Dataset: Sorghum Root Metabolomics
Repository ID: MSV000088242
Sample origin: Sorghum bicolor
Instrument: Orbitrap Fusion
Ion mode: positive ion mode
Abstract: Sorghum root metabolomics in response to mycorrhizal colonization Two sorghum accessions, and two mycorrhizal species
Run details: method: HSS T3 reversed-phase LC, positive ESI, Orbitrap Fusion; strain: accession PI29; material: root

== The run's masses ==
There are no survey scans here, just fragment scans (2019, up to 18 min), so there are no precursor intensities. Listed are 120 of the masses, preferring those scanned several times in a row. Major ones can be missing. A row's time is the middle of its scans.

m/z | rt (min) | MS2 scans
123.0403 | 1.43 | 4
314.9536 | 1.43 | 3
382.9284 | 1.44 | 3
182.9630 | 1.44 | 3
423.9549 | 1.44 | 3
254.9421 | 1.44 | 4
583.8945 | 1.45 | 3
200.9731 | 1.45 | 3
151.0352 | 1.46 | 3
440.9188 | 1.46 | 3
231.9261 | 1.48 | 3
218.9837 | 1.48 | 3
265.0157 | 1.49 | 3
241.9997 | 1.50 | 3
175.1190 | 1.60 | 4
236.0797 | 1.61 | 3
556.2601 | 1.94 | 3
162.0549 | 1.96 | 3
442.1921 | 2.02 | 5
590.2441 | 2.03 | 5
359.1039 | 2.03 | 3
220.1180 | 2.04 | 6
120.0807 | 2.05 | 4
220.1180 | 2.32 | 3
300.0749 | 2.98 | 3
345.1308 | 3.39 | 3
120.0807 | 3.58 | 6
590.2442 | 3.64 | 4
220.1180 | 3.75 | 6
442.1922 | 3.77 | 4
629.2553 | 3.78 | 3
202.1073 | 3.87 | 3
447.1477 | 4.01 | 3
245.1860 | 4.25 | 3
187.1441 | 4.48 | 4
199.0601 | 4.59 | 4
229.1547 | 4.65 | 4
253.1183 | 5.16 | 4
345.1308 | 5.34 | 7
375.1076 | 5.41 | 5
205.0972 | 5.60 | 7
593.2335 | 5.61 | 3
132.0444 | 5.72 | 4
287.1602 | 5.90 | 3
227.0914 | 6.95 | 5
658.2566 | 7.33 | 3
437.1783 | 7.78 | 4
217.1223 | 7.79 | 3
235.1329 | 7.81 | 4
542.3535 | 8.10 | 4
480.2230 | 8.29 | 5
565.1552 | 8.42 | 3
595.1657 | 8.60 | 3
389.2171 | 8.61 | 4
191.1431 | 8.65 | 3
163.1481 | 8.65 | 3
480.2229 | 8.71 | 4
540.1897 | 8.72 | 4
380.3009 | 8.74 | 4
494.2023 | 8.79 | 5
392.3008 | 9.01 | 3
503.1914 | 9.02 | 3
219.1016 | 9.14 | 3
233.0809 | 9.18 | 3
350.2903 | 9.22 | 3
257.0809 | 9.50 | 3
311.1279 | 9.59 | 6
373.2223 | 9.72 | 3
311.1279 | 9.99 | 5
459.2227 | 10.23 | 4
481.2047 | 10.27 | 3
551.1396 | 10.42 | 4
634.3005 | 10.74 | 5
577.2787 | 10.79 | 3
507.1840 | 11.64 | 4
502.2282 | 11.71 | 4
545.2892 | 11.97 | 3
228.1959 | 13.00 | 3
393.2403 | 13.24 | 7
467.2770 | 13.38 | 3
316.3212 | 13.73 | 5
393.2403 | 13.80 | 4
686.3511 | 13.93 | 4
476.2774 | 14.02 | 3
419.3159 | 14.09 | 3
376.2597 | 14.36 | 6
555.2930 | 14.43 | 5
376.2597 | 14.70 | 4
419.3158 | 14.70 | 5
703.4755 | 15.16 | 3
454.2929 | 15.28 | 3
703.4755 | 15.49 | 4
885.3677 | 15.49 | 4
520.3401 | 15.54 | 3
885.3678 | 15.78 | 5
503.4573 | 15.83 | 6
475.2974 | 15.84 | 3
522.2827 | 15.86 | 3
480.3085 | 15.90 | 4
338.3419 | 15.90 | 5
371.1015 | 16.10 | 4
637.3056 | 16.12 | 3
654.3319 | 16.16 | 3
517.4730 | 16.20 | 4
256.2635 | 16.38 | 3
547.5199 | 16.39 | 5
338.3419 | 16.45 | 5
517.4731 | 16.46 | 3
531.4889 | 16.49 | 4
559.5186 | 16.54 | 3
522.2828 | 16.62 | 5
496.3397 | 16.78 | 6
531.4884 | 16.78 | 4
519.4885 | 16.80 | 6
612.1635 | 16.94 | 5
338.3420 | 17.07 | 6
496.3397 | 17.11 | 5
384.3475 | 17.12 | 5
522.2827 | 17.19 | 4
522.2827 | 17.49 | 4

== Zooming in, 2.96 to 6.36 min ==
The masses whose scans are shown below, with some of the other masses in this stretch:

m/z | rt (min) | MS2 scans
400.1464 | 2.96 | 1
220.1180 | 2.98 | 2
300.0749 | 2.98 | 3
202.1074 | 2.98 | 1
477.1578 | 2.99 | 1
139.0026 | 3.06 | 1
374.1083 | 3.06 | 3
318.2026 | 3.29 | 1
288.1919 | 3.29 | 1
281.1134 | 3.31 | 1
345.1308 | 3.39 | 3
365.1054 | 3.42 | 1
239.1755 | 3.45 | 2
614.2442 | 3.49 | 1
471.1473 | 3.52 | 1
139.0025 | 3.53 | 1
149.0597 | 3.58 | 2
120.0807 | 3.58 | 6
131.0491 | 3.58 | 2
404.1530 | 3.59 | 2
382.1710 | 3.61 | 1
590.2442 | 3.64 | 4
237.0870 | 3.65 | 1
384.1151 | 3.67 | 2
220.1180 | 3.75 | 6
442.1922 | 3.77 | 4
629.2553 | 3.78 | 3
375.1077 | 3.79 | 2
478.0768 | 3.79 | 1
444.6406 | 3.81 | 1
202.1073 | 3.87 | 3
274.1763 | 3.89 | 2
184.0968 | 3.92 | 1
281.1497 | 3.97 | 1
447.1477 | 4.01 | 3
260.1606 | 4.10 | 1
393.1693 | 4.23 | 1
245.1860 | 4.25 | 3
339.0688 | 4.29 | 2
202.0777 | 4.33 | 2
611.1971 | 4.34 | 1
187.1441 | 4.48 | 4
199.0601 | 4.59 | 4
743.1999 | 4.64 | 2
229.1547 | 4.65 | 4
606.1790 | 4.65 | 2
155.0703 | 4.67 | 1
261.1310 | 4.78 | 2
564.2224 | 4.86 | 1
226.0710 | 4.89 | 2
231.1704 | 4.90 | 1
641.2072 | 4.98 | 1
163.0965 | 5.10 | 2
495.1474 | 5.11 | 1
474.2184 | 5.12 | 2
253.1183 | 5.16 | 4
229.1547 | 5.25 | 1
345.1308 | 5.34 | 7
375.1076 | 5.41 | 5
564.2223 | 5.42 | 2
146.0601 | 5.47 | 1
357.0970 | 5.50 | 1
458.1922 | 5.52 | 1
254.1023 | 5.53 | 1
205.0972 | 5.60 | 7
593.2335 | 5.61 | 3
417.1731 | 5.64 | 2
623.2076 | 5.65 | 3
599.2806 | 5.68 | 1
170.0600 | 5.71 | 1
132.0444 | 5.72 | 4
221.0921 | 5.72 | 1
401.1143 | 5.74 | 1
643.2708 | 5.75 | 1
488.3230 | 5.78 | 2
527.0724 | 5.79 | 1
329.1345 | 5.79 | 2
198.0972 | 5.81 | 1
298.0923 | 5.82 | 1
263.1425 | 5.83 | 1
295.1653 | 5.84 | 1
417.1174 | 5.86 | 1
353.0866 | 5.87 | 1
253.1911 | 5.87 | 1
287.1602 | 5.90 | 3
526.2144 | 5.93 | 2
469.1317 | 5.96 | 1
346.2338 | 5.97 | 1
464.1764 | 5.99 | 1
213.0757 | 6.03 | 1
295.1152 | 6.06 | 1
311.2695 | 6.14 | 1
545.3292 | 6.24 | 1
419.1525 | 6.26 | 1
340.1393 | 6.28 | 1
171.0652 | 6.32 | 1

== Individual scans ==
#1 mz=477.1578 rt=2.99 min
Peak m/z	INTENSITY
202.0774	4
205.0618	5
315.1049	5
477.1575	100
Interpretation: Ion C18H30NaO13+, likely [M+Na]+ of C18H30O13; structure open. Another ion of the same compound would help confirm this.
Fragment ions:
- 202.0774 C16H10+•
- 477.1575 C18H30NaO13+ (precursor)

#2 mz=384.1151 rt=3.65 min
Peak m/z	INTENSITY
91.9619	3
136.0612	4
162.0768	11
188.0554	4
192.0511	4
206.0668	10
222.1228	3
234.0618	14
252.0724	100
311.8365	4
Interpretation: Putatively S-N6-succinyladenosine (C14H17N5O8, [M+H]+): O=C(O)CC(Nc1ncnc2c1ncn2C1OC(CO)C(O)C1O)C(=O)O.
Fragment ions:
- 136.0612 C5H6N5+ protonated adenine
- 162.0768 C7H8N5+
- 192.0511 C7H6N5O2+ (loss of C7H12O6)
- 206.0668 C8H8N5O2+ (loss of C6H10O6)
- 234.0618 C9H8N5O3+ (loss of C5H10O5)
- 252.0724 C9H10N5O4+ (piece *n1cnc2c(NC(CC(=O)O)C(=O)O)ncnc21)

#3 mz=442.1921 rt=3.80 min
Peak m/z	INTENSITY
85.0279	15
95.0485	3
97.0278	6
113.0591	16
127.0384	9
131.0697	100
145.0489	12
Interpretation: Ion C17H32NO12+, likely [M+NH4]+ of C17H28O12; structure open.
Fragment ions:
- 85.0279 C4H5O2+
- 97.0278 C5H5O2+
- 113.0591 C6H9O2+
- 127.0384 C6H7O3+
- 131.0697 C6H11O3+
- 145.0489 C6H9O4+

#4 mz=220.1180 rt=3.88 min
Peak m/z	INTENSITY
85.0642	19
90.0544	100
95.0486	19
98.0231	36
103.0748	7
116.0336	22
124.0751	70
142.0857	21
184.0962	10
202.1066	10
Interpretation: Level 2: pantothenic acid | C9H17NO5 | [M+H]+ | CC(C)(CO)C(O)C(=O)NCCC(=O)O.
Fragment ions:
- 85.0642 C5H9O+ (loss of C4H9NO4)
- 90.0544 C3H8NO2+ (loss of C6H10O3)
- 95.0486 C6H7O+
- 98.0231 C4H4NO2+
- 116.0336 C4H6NO3+ (piece *C(=O)NCCC(=O)O)
- 124.0751 C7H10NO+
- 142.0857 C7H12NO2+ (loss of C2H6O3)
- 184.0962 C9H14NO3+ (loss of 2 H2O)
- 202.1066 C9H16NO4+ (loss of H2O)

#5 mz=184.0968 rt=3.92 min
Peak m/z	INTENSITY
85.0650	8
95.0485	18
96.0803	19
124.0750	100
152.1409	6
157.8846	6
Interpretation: Ion formula C9H14NO3+; adduct and structure open. May be an in-source fragment.
Fragment ions:
- 85.0650 C5H9O+ (loss of C4H5NO2)
- 95.0485 C6H7O+ (loss of C3H7NO2)
- 96.0803 C6H10N+ (loss of C3H4O3)
- 124.0750 C7H10NO+ (loss of C2H4O2)

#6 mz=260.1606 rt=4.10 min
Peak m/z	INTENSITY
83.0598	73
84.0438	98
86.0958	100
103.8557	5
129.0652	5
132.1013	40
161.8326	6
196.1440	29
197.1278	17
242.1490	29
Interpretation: Ion C11H22N3O4+, likely [M+H]+ of C11H21N3O4; structure open.
Possible structures for C11H21N3O4 [M+H]+ (probability):
- Gln-Leu, CC(C)CC(NC(=O)C(N)CCC(N)=O)C(=O)O, p=0.08
- Gln-Ile, CCC(C)C(NC(=O)C(N)CCC(N)=O)C(=O)O, p=0.03
- something else, p=0.89
Fragment ions:
- 83.0598 C4H7N2+ (loss of C7H15NO4)
- 84.0438 C4H6NO+ (loss of C7H16N2O3)
- 86.0958 C5H12N+ (loss of C6H10N2O4)
- 129.0652 C5H9N2O2+ (loss of C6H13NO2)
- 132.1013 C6H14NO2+ (loss of C5H8N2O2)
- 196.1440 C10H18N3O+ (loss of CH2O2 + H2O)
- 197.1278 C10H17N2O2+ (loss of CH5NO2)
- 242.1490 C11H20N3O3+ (loss of H2O)

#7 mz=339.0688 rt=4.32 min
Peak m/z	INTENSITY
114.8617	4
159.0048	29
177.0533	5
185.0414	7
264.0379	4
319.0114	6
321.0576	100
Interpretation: Ion C13H16NaO9+, likely [M+Na]+ of C13H16O9; structure open.
Fragment ions:
- 159.0048 C7H4NaO3+ (loss of C6H12O6)
- 177.0533 C10H9O3+ (loss of C3H7NaO6)
- 185.0414 C6H10NaO5+ (loss of C7H6O4)
- 321.0576 C13H14NaO8+ (loss of H2O)

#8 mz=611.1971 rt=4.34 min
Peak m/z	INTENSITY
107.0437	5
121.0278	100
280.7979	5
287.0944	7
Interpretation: Ion formula C28H35O15+; adduct and structure open.
Possible structures for C28H36O16 [M+H-H2O]+ (probability):
- CC1(O)CCC2C(C(=O)O)=COC(OC3OC(CO)C(O)C(O)C3OC3OCC(O)(COC(=O)c4ccc(O)cc4)C3O)C21, p=0.10
- something else, p=0.90
Fragment ions:
- 121.0278 C7H5O2+

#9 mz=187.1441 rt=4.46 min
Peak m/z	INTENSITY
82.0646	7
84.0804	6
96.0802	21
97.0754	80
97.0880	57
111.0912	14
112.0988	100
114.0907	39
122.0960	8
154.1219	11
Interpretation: Ion C9H19N2O2+, likely [M+H]+ of C9H18N2O2; structure open.
Fragment ions:
- 82.0646 C5H8N+ (loss of C4H11NO2)
- 84.0804 C5H10N+ (loss of C4H9NO2)
- 96.0802 C6H10N+ (loss of C3H9NO2)
- 97.0754 C5H9N2+ (loss of C4H10O2)
- 111.0912 C6H11N2+ (loss of C3H8O2)
- 114.0907 C6H12NO+ (loss of C3H7NO)
- 122.0960 C8H12N+

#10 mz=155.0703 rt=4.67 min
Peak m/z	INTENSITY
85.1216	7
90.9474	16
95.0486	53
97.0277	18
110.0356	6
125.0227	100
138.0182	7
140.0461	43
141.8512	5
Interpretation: Ion C8H11O3+, likely [M+H]+ of C8H10O3; structure open. Likely class: Phenols.
Possible structures for C8H10O3 [M+H]+ (probability):
- Syringol, COc1cccc(OC)c1O, p=0.25
- 2,5-Dimethoxyphenol, COc1ccc(OC)c(O)c1, p=0.13
- 2,4-dimethoxycyclohexa-2,4-dien-1-one, COC1=CCC(=O)C(OC)=C1, p=0.06
- 3,4-dimethoxycyclohexa-2,5-dien-1-one, COC1=CC(=O)C=CC1OC, p=0.06
- something else, p=0.50
Fragment ions:
- 95.0486 C6H7O+ (loss of C2H4O2)
- 97.0277 C5H5O2+ (loss of C3H6O)
- 125.0227 C6H5O3+ (loss of C2H6)
- 140.0461 C7H8O3+•

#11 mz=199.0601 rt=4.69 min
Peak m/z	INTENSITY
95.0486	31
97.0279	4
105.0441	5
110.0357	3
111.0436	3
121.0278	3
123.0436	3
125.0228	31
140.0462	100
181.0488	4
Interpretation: Tentative: Syringic acid (C9H10O5, [M+H]+), COc1cc(C(=O)O)cc(OC)c1O, or a close isomer.
Fragment ions:
- 95.0486 C6H7O+ (loss of C3H4O4)
- 97.0279 C5H5O2+ (loss of C4H6O3)
- 111.0436 C6H7O2+ (loss of C3H4O3)
- 121.0278 C7H5O2+ (loss of C2H6O3)
- 123.0436 C7H7O2+ (loss of C2H4O3)
- 125.0228 C6H5O3+ (loss of C3H6O2)
- 140.0462 C7H8O3+•
- 181.0488 C9H9O4+ (loss of H2O)

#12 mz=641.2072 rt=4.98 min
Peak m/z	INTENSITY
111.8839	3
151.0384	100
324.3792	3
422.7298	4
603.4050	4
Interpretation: Tentative composition C29H37O16+.
Fragment ions:
- 151.0384 C8H7O3+

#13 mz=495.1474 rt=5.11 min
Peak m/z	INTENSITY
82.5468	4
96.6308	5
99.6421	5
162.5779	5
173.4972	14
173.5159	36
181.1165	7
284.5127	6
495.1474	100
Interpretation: Ion formula C18H32KO13+; adduct and structure open. Another ion of the same compound would help confirm this.

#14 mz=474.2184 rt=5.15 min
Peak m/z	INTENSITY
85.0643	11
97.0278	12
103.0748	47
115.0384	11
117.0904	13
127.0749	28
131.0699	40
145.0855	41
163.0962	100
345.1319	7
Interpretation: Ion C18H36NO13+, likely [M+NH4]+ of C18H32O13; structure open.
Fragment ions:
- 85.0643 C5H9O+
- 97.0278 C5H5O2+
- 103.0748 C5H11O2+
- 115.0384 C5H7O3+
- 117.0904 C6H13O2+
- 127.0749 C7H11O2+
- 131.0699 C6H11O3+
- 145.0855 C7H13O3+
- 163.0962 C7H15O4+

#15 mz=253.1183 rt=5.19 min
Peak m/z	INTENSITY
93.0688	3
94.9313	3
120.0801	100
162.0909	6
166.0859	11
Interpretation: Tentatively Ser-phe, NC(CO)C(=O)NC(Cc1ccccc1)C(=O)O or a related isomer (C12H16N2O4, [M+H]+).
Possible structures for C12H16N2O4 [M+H]+ (probability):
- Ser-phe, NC(CO)C(=O)NC(Cc1ccccc1)C(=O)O, p=0.12
- something else, p=0.88
Fragment ions:
- 120.0801 C8H10N+ (loss of C4H7NO4)
- 162.0909 C10H12NO+ (loss of C2H5NO3)
- 166.0859 C9H12NO2+ (loss of C3H5NO2)

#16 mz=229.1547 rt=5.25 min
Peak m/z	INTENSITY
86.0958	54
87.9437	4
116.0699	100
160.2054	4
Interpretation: Tentatively H-Ile-Pro-OH, CCC(C)C(N)C(=O)N1CCCC1C(=O)O or a related isomer (C11H20N2O3, [M+H]+).
Possible structures for C11H20N2O3 [M+H]+ (probability):
- H-Ile-Pro-OH, CCC(C)C(N)C(=O)N1CCCC1C(=O)O, p=0.28
- Leucylproline, CC(C)CC(N)C(=O)N1CCCC1C(=O)O, p=0.10
- something else, p=0.62
Fragment ions:
- 86.0958 C5H12N+ (loss of C6H9NO3)
- 116.0699 C5H10NO2+ (loss of C6H11NO)

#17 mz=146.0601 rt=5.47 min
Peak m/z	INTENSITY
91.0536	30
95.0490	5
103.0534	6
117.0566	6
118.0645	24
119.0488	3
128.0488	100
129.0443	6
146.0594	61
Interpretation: Ion formula C9H8NO+; adduct and structure open. May be an in-source fragment.
Fragment ions:
- 91.0536 C7H7+ (loss of C2HNO)
- 103.0534 C8H7+ (loss of HNCO)
- 118.0645 C8H8N+ (loss of CO)
- 128.0488 C9H6N+ (loss of H2O)
- 146.0594 C9H8NO+ (precursor)

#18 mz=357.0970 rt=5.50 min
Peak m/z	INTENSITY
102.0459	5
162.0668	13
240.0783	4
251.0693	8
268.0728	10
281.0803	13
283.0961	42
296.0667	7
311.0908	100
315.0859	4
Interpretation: Ion formula C19H17O7+; adduct and structure open.
Fragment ions:
- 162.0668 C10H10O2+•
- 251.0693 C16H11O3+ (loss of C3H6O4)
- 281.0803 C17H13O4+ (loss of C2H4O3)
- 283.0961 C17H15O4+ (loss of C2H2O3)
- 311.0908 C18H15O5+ (loss of CH2O2)
- 315.0859 C17H15O6+ (loss of C2H2O)

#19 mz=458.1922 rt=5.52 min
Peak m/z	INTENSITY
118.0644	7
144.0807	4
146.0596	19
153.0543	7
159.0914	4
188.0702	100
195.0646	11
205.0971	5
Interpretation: Tentative formulas, best first: C23H28N3O7+, score 0.83. The first would be C23H27N3O7 as [M+H]+. Under C23H28N3O7+: fragments: 205.0971 C11H13N2O2+, 195.0646 C10H11O4+, 188.0702 C11H10NO2+, 153.0543 C8H9O3+, 146.0596 C9H8NO+, 118.0644 C8H8N+.

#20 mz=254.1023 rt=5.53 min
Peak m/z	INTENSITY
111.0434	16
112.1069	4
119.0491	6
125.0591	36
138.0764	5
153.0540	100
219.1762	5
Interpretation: Ion formula C12H16NO5+; adduct and structure open.
Fragment ions:
- 111.0434 C6H7O2+ (loss of C6H9NO3)
- 119.0491 C8H7O+ (loss of C4H9NO4)
- 125.0591 C7H9O2+ (loss of C5H7NO3)
- 138.0764 C4H12NO4+ (loss of C8H4O)
- 153.0540 C8H9O3+ (loss of C4H7NO2)

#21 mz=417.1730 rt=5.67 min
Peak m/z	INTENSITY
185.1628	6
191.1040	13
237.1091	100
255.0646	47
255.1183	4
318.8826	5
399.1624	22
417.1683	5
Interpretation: Precursor loses C6H12O6 to 237.1091.

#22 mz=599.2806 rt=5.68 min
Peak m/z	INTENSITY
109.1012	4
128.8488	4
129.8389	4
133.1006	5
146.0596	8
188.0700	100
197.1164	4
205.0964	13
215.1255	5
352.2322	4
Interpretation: Tentative formulas, best first: C28H43N2O12+, score 0.14. Small ions: 133.1006 C10H13+.

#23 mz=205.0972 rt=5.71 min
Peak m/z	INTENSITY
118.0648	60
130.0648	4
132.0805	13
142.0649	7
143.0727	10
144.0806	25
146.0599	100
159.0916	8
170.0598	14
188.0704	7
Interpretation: Level 2: Tryptophan | C11H12N2O2 | [M+H]+ | NC(Cc1c[nH]c2ccccc12)C(=O)O.
Fragment ions:
- 118.0648 C8H8N+ (piece *c1c[nH]c2ccccc12)
- 130.0648 C9H8N+ indolylmethyl (quinolinium)
- 132.0805 C9H10N+ (piece *Cc1c[nH]c2ccccc12)
- 142.0649 C10H8N+ (loss of CH5NO2)
- 143.0727 C10H9N+•
- 144.0806 C10H10N+ (loss of CH3NO2)
- 146.0599 C9H8NO+ (loss of C2H5NO)
- 159.0916 C10H11N2+ tryptophan immonium
- 170.0598 C11H8NO+ (loss of H2O + NH3)
- 188.0704 C11H10NO2+ (loss of NH3)

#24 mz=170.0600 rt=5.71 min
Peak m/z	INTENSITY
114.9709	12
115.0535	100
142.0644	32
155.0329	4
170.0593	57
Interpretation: Ion formula C11H8NO+; adduct and structure open.
Fragment ions:
- 115.0535 C9H7+ (loss of C2HNO)
- 142.0644 C10H8N+ (loss of CO)
- 170.0593 C11H8NO+ (precursor)

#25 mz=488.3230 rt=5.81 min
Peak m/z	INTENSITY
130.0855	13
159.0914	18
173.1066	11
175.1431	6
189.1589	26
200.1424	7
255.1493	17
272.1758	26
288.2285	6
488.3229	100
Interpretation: Tentative formulas, best first: C26H42N5O4+, score 0.11. Small ions: 173.1066 C11H13N2+, 159.0914 C10H11N2+, 130.0855 C6H12NO2+. Possible markers: 159.0914 (tryptophan immonium).

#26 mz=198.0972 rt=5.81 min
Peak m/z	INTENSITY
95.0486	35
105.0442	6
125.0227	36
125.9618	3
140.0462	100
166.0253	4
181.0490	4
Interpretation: No annotation.

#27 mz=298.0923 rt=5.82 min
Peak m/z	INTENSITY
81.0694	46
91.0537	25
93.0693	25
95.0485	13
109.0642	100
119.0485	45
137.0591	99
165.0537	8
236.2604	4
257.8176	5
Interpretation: Ion formula C13H16NO7+; adduct and structure open. Likely class: Carboxylic acids and derivatives.
Fragment ions:
- 81.0694 C6H9+
- 91.0537 C7H7+
- 93.0693 C7H9+
- 95.0485 C6H7O+
- 109.0642 C7H9O+ (loss of C6H7NO6)
- 119.0485 C8H7O+ (loss of C5H9NO6)
- 137.0591 C8H9O2+ (loss of C5H7NO5)
- 165.0537 C9H9O3+ (loss of C4H7NO4)

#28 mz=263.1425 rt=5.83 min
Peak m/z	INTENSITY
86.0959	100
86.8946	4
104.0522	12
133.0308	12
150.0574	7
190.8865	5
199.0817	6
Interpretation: Ion C11H23N2O3S+, likely [M+H]+ of C11H22N2O3S; structure open.
Possible structures for C11H22N2O3S [M+H]+ (probability):
- Leu-met, CSCCC(NC(=O)C(N)CC(C)C)C(=O)O, p=0.17
- H-Ile-Met-OH, CCC(C)C(N)C(=O)NC(CCSC)C(=O)O, p=0.07
- something else, p=0.76
Fragment ions:
- 86.0959 C5H12N+ (loss of C6H11NO3S)
- 104.0522 C4H10NS+ (loss of C7H13NO3)
- 133.0308 C5H9O2S+ (loss of C6H14N2O)
- 150.0574 C5H12NO2S+ (loss of C6H11NO)

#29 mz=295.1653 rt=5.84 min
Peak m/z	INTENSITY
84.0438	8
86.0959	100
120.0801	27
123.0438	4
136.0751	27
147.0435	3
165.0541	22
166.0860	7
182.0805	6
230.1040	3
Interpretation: Tentatively H-Leu-Tyr-OH, CC(C)CC(N)C(=O)NC(Cc1ccc(O)cc1)C(=O)O or a related isomer (C15H22N2O4, [M+H]+).
Fragment ions:
- 84.0438 C4H6NO+
- 86.0959 C5H12N+
- 120.0801 C8H10N+ (loss of C7H13NO4)
- 123.0438 C7H7O2+ (loss of C8H16N2O2)
- 136.0751 C8H10NO+ (loss of C7H13NO3)
- 165.0541 C9H9O3+ (loss of C6H14N2O)
- 166.0860 C9H12NO2+ (loss of C6H11NO2)
- 182.0805 C9H12NO3+ (loss of C6H11NO)

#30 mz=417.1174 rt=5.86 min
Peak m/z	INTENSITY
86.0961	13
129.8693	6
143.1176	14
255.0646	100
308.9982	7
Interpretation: Small ions: 143.1176 C7H15N2O+, 86.0961 C5H12N+.

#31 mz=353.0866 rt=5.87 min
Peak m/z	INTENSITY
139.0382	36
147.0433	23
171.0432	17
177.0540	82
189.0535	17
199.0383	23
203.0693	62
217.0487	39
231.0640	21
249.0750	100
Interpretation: Ion C16H17O9+, likely [M+H]+ of C16H16O9; structure open.
Fragment ions:
- 139.0382 C7H7O3+
- 147.0433 C9H7O2+
- 171.0432 C11H7O2+ (loss of C5H10O7)
- 177.0540 C10H9O3+ (loss of C6H8O6)
- 189.0535 C11H9O3+ (loss of C5H8O6)
- 199.0383 C12H7O3+ (loss of C4H10O6)
- 203.0693 C12H11O3+ (loss of C4H6O6)
- 217.0487 C12H9O4+ (loss of C4H8O5)
- 231.0640 C13H11O4+ (loss of C3H6O5)
- 249.0750 C13H13O5+ (loss of C3H4O4)

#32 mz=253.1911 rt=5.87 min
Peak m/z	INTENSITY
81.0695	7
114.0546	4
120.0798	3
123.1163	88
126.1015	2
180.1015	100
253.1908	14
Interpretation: Ion C14H25N2O2+, likely [M+H]+ of C14H24N2O2; structure open.
Possible structures for C14H24N2O2 [M+H]+ (probability):
- CC1CC(=O)N(C2CC(C)(C)NC(C)(C)C2)C1=O, p=0.34
- 1-(2,2,6,6-tetramethylpiperidin-4-yl)piperidine-2,6-dione, CC1(C)CC(N2C(=O)CCCC2=O)CC(C)(C)N1, p=0.15
- something else, p=0.51
Fragment ions:
- 81.0695 C6H9+ (loss of C8H16N2O2)
- 123.1163 C9H15+ (loss of C5H10N2O2)
- 180.1015 C10H14NO2+ (loss of C4H11N)
- 253.1908 C14H25N2O2+ (precursor)

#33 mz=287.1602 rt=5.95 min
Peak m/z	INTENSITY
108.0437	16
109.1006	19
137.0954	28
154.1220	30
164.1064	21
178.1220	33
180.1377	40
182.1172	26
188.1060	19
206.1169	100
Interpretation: Ion C13H23N2O5+, likely [M+H]+ of C13H22N2O5; structure open. Likely class: Carboxylic acids and derivatives.
Fragment ions:
- 108.0437 C6H6NO+ (loss of C7H17NO4)
- 109.1006 C8H13+ (loss of C5H10N2O5)
- 137.0954 C9H13O+ (loss of C4H10N2O4)
- 154.1220 C9H16NO+ (loss of C4H7NO4)
- 164.1064 C10H14NO+ (loss of C3H9NO4)
- 178.1220 C11H16NO+ (loss of C2H7NO4)
- 180.1377 C11H18NO+ (loss of C2H5NO4)
- 182.1172 C10H16NO2+ (loss of C3H7NO3)
- 188.1060 C12H14NO+
- 206.1169 C12H16NO2+

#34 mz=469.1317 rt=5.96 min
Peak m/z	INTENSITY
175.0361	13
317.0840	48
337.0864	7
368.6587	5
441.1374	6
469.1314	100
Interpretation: Ion C19H26NaO12+, likely [M+Na]+ of C19H26O12; structure open.

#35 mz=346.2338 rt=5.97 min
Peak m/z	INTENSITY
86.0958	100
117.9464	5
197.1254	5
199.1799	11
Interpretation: Tentative composition C16H32N3O5+. A better scan would help confirm this.
Possible structures for C16H31N3O5 [M+H]+ (probability):
- Ile-Ile-Thr, CCC(C)C(N)C(=O)NC(C(=O)NC(C(=O)O)C(C)O)C(C)CC, p=0.25
- Leu-Ile-Thr, CCC(C)C(NC(=O)C(N)CC(C)C)C(=O)NC(C(=O)O)C(C)O, p=0.08
- something else, p=0.67
Fragment ions:
- 86.0958 C5H12N+
- 199.1799 C11H23N2O+ (loss of C5H9NO4)

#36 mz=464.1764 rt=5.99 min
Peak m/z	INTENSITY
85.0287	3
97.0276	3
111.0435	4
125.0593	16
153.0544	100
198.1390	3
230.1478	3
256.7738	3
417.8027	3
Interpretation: Comes out with scan 34, and together they fit one molecule, C19H26O12, as [M+Na]+ there and [M+NH4]+ here. So this ion is probably C19H30NO12+.
Possible structures for C19H26O12 [M+NH4]+ (probability):
- COc1cc(C=O)ccc1OC1OC(COC2OCC(O)C(O)C2O)C(O)C(O)C1O (in silico), p=0.15
- Bretschneideroside a, COc1cc(C=O)ccc1OC1OC(COC2OCC(O)(CO)C2O)C(O)C(O)C1O, p=0.06
- something else, p=0.79
Fragment ions:
- 125.0593 C7H9O2+
- 153.0544 C8H9O3+

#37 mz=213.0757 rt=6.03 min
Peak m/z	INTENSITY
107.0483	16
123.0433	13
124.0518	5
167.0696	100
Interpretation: Ion C10H13O5+, likely [M+H]+ of C10H12O5; structure open.
Possible structures for C10H12O5 [M+H]+ (probability):
- COc1cc(CC(=O)O)cc(OC)c1O, p=0.49
- something else, p=0.51
Fragment ions:
- 107.0483 C7H7O+ (loss of C3H6O4)
- 123.0433 C7H7O2+ (loss of C3H6O3)
- 167.0696 C9H11O3+ (loss of CH2O2)

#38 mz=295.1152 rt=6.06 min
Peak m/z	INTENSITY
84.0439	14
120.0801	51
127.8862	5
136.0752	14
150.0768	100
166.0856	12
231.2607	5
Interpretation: Tentative composition C11H15N6O4+.
Possible structures for C11H14N6O4 [M+H]+ (probability):
- CNc1ncnc2c1ncn2C1OC(C(=O)O)C(N)C1O, p=0.16
- CC(O)C(NC(=O)N(C)c1ncnc2nc[nH]c12)C(=O)O, p=0.04
- something else, p=0.80
Fragment ions:
- 84.0439 C4H6NO+
- 120.0801 C8H10N+ (loss of C3H5N5O4)
- 136.0752 C8H10NO+ (loss of C3H5N5O3)
- 150.0768 C6H8N5+ (loss of C5H7NO4)

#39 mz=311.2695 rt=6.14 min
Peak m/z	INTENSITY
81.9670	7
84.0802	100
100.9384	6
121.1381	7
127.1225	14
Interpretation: Ion C18H35N2O2+, likely [M+H]+ of C18H34N2O2; structure open.
Fragment ions:
- 84.0802 C5H10N+
- 127.1225 C7H15N2+ (loss of C11H20O2)

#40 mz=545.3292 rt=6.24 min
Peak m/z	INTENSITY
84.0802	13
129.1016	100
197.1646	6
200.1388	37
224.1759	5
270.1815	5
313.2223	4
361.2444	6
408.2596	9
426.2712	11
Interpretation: Ion C24H45N6O8+, likely [M+H]+ of C24H44N6O8; structure open. Likely class: Carboxylic acids and derivatives.
Fragment ions:
- 84.0802 C5H10N+
- 129.1016 C6H13N2O+
- 197.1646 C11H21N2O+
- 200.1388 C9H18N3O2+
- 313.2223 C15H29N4O3+
- 408.2596 C20H34N5O4+ (loss of C4H11NO4)

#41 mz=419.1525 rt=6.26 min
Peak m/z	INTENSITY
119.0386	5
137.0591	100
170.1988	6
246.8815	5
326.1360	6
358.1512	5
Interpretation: Ion C16H28NaO11+, likely [M+Na]+ of C16H28O11; structure open. A better scan would help confirm this.
Fragment ions:
- 137.0591 C8H9O2+

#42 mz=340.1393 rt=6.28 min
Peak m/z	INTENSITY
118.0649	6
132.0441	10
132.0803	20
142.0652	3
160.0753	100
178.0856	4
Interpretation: Ion formula C16H22NO7+; adduct and structure open.
Fragment ions:
- 118.0649 C8H8N+
- 132.0441 C8H6NO+
- 132.0803 C9H10N+
- 160.0753 C10H10NO+ (loss of C6H12O6)

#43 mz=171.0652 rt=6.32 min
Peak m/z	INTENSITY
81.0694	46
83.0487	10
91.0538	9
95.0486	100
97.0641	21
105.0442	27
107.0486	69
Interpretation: Ion C8H11O4+, likely [M+H]+ of C8H10O4; structure open.
Possible structures for C8H10O4 [M+H]+ (probability):
- 1,6-dihydroxy-5-methylcyclohexa-2,4-dienecarboxylic acid, CC1=CC=CC(O)(C(=O)O)C1O, p=0.07
- 5,6-dihydroxy-3a,4,5,6-tetrahydro-3H-2-benzofuran-1-one, O=C1OCC2CC(O)C(O)C=C12, p=0.04
- 5-hydroxy-4,10-dioxatricyclo[5.2.1.02,6]decan-3-one, O=C1OC(O)C2C3CCC(O3)C12, p=0.03
- something else, p=0.86
Fragment ions:
- 81.0694 C6H9+ (loss of C2H2O4)
- 83.0487 C5H7O+ (loss of C3H4O3)
- 91.0538 C7H7+ (loss of CH4O4)
- 95.0486 C6H7O+ (loss of C2H4O3)
- 97.0641 C6H9O+ (loss of C2H2O3)
- 107.0486 C7H7O+ (loss of CH2O2 + H2O)

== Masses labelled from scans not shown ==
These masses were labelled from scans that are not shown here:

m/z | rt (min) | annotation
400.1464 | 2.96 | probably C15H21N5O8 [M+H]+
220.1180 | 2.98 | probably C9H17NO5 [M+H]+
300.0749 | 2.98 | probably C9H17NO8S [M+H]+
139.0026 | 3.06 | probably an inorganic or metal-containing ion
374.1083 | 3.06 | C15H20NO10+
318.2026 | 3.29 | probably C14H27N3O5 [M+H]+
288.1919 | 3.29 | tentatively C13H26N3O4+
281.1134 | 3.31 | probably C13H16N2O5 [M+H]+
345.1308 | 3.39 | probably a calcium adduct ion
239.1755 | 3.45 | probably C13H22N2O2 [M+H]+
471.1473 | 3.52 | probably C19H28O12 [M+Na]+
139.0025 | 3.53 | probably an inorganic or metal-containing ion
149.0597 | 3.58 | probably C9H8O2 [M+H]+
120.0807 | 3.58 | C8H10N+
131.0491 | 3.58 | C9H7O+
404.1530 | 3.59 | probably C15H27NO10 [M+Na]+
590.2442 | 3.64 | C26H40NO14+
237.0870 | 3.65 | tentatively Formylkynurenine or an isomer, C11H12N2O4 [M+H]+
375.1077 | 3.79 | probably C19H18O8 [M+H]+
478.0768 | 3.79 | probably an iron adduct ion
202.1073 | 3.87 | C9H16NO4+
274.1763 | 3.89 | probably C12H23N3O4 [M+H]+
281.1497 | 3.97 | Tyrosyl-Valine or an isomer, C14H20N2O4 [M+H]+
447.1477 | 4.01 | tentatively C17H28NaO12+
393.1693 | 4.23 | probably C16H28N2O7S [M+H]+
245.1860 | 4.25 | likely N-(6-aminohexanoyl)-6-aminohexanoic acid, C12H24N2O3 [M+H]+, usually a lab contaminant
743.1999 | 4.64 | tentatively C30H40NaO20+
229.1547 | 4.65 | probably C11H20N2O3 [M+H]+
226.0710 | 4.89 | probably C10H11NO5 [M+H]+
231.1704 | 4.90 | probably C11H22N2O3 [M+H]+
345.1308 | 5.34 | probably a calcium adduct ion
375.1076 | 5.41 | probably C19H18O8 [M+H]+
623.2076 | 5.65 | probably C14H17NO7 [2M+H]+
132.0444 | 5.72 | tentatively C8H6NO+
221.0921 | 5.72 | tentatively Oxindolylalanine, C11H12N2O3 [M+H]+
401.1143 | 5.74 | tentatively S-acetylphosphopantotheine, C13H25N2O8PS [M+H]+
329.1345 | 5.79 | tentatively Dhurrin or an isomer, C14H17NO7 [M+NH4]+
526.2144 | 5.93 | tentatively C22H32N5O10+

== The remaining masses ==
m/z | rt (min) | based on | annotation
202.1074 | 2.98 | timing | probably [M+H-H2O]+ of the molecule that gives 220.1180 (C9H17NO5)
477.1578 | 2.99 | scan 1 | probably C18H30O13 [M+Na]+
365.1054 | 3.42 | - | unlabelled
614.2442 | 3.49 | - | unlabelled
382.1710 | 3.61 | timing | probably [M+H]+ of the molecule that gives 404.1530 (C15H27NO10)
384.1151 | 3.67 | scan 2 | putatively S-N6-succinyladenosine, C14H17N5O8 [M+H]+
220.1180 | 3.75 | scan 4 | putatively pantothenic acid, C9H17NO5 [M+H]+
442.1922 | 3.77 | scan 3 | probably C17H28O12 [M+NH4]+
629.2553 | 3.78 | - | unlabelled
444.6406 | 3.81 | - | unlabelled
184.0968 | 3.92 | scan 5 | C9H14NO3+
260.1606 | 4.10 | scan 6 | probably C11H21N3O4 [M+H]+
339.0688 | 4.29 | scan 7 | probably C13H16O9 [M+Na]+
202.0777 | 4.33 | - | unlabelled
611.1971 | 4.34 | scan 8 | C28H35O15+
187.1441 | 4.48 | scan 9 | probably C9H18N2O2 [M+H]+
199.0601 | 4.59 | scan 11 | tentatively Syringic acid or an isomer, C9H10O5 [M+H]+
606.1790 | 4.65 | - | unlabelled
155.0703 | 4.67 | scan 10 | probably C8H10O3 [M+H]+
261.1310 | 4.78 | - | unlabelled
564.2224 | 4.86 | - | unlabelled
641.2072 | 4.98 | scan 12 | tentatively C29H37O16+
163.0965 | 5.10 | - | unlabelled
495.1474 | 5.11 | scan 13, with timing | probably [M+K]+ of the molecule that gives 474.2184 (C18H32O13)
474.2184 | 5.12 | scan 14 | probably C18H32O13 [M+NH4]+
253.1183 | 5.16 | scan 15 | tentatively Ser-phe or an isomer, C12H16N2O4 [M+H]+
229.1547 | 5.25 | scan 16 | tentatively H-Ile-Pro-OH or an isomer, C11H20N2O3 [M+H]+
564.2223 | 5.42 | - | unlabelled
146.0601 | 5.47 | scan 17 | C9H8NO+
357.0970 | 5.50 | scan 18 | C19H17O7+
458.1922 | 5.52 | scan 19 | unlabelled
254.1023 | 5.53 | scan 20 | C12H16NO5+
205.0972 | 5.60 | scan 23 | putatively Tryptophan, C11H12N2O2 [M+H]+
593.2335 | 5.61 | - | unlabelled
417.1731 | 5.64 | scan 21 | unlabelled
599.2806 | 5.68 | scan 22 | unlabelled
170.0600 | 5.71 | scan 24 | C11H8NO+
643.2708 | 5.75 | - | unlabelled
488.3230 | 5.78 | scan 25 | unlabelled
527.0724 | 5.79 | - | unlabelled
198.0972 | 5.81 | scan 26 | unlabelled
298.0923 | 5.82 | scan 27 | C13H16NO7+
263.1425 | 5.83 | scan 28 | probably C11H22N2O3S [M+H]+
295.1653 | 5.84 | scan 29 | tentatively H-Leu-Tyr-OH or an isomer, C15H22N2O4 [M+H]+
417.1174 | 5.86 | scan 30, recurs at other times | unlabelled (perhaps background, or a peak's tail)
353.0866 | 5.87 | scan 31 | probably C16H16O9 [M+H]+
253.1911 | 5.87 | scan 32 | probably C14H24N2O2 [M+H]+
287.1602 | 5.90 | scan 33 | probably C13H22N2O5 [M+H]+
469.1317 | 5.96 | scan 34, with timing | probably [M+Na]+ of the molecule that gives 464.1764 (C19H26O12)
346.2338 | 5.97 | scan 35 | tentatively C16H32N3O5+
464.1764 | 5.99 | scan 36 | probably C19H26O12 [M+NH4]+
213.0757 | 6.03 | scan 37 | probably C10H12O5 [M+H]+
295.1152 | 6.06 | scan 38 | tentatively C11H15N6O4+
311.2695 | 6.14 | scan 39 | probably C18H34N2O2 [M+H]+
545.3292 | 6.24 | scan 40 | probably C24H44N6O8 [M+H]+
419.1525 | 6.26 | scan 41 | probably C16H28O11 [M+Na]+
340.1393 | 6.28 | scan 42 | C16H22NO7+
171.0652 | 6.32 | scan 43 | probably C8H10O4 [M+H]+

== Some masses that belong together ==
- At 2.98 min, 2 masses probably come from one molecule, C9H17NO5: 220.1180 [M+H]+ and 202.1074 [M+H-H2O]+.
- At 3.59 min, 2 masses probably come from one molecule, C15H27NO10: 404.1530 [M+Na]+ and 382.1710 [M+H]+.
- At 5.12 min, 2 masses probably come from one molecule, C18H32O13: 474.2184 [M+NH4]+ and 495.1474 [M+K]+.
- At 5.99 min, 2 masses probably come from one molecule, C19H26O12: 464.1764 [M+NH4]+ and 469.1317 [M+Na]+.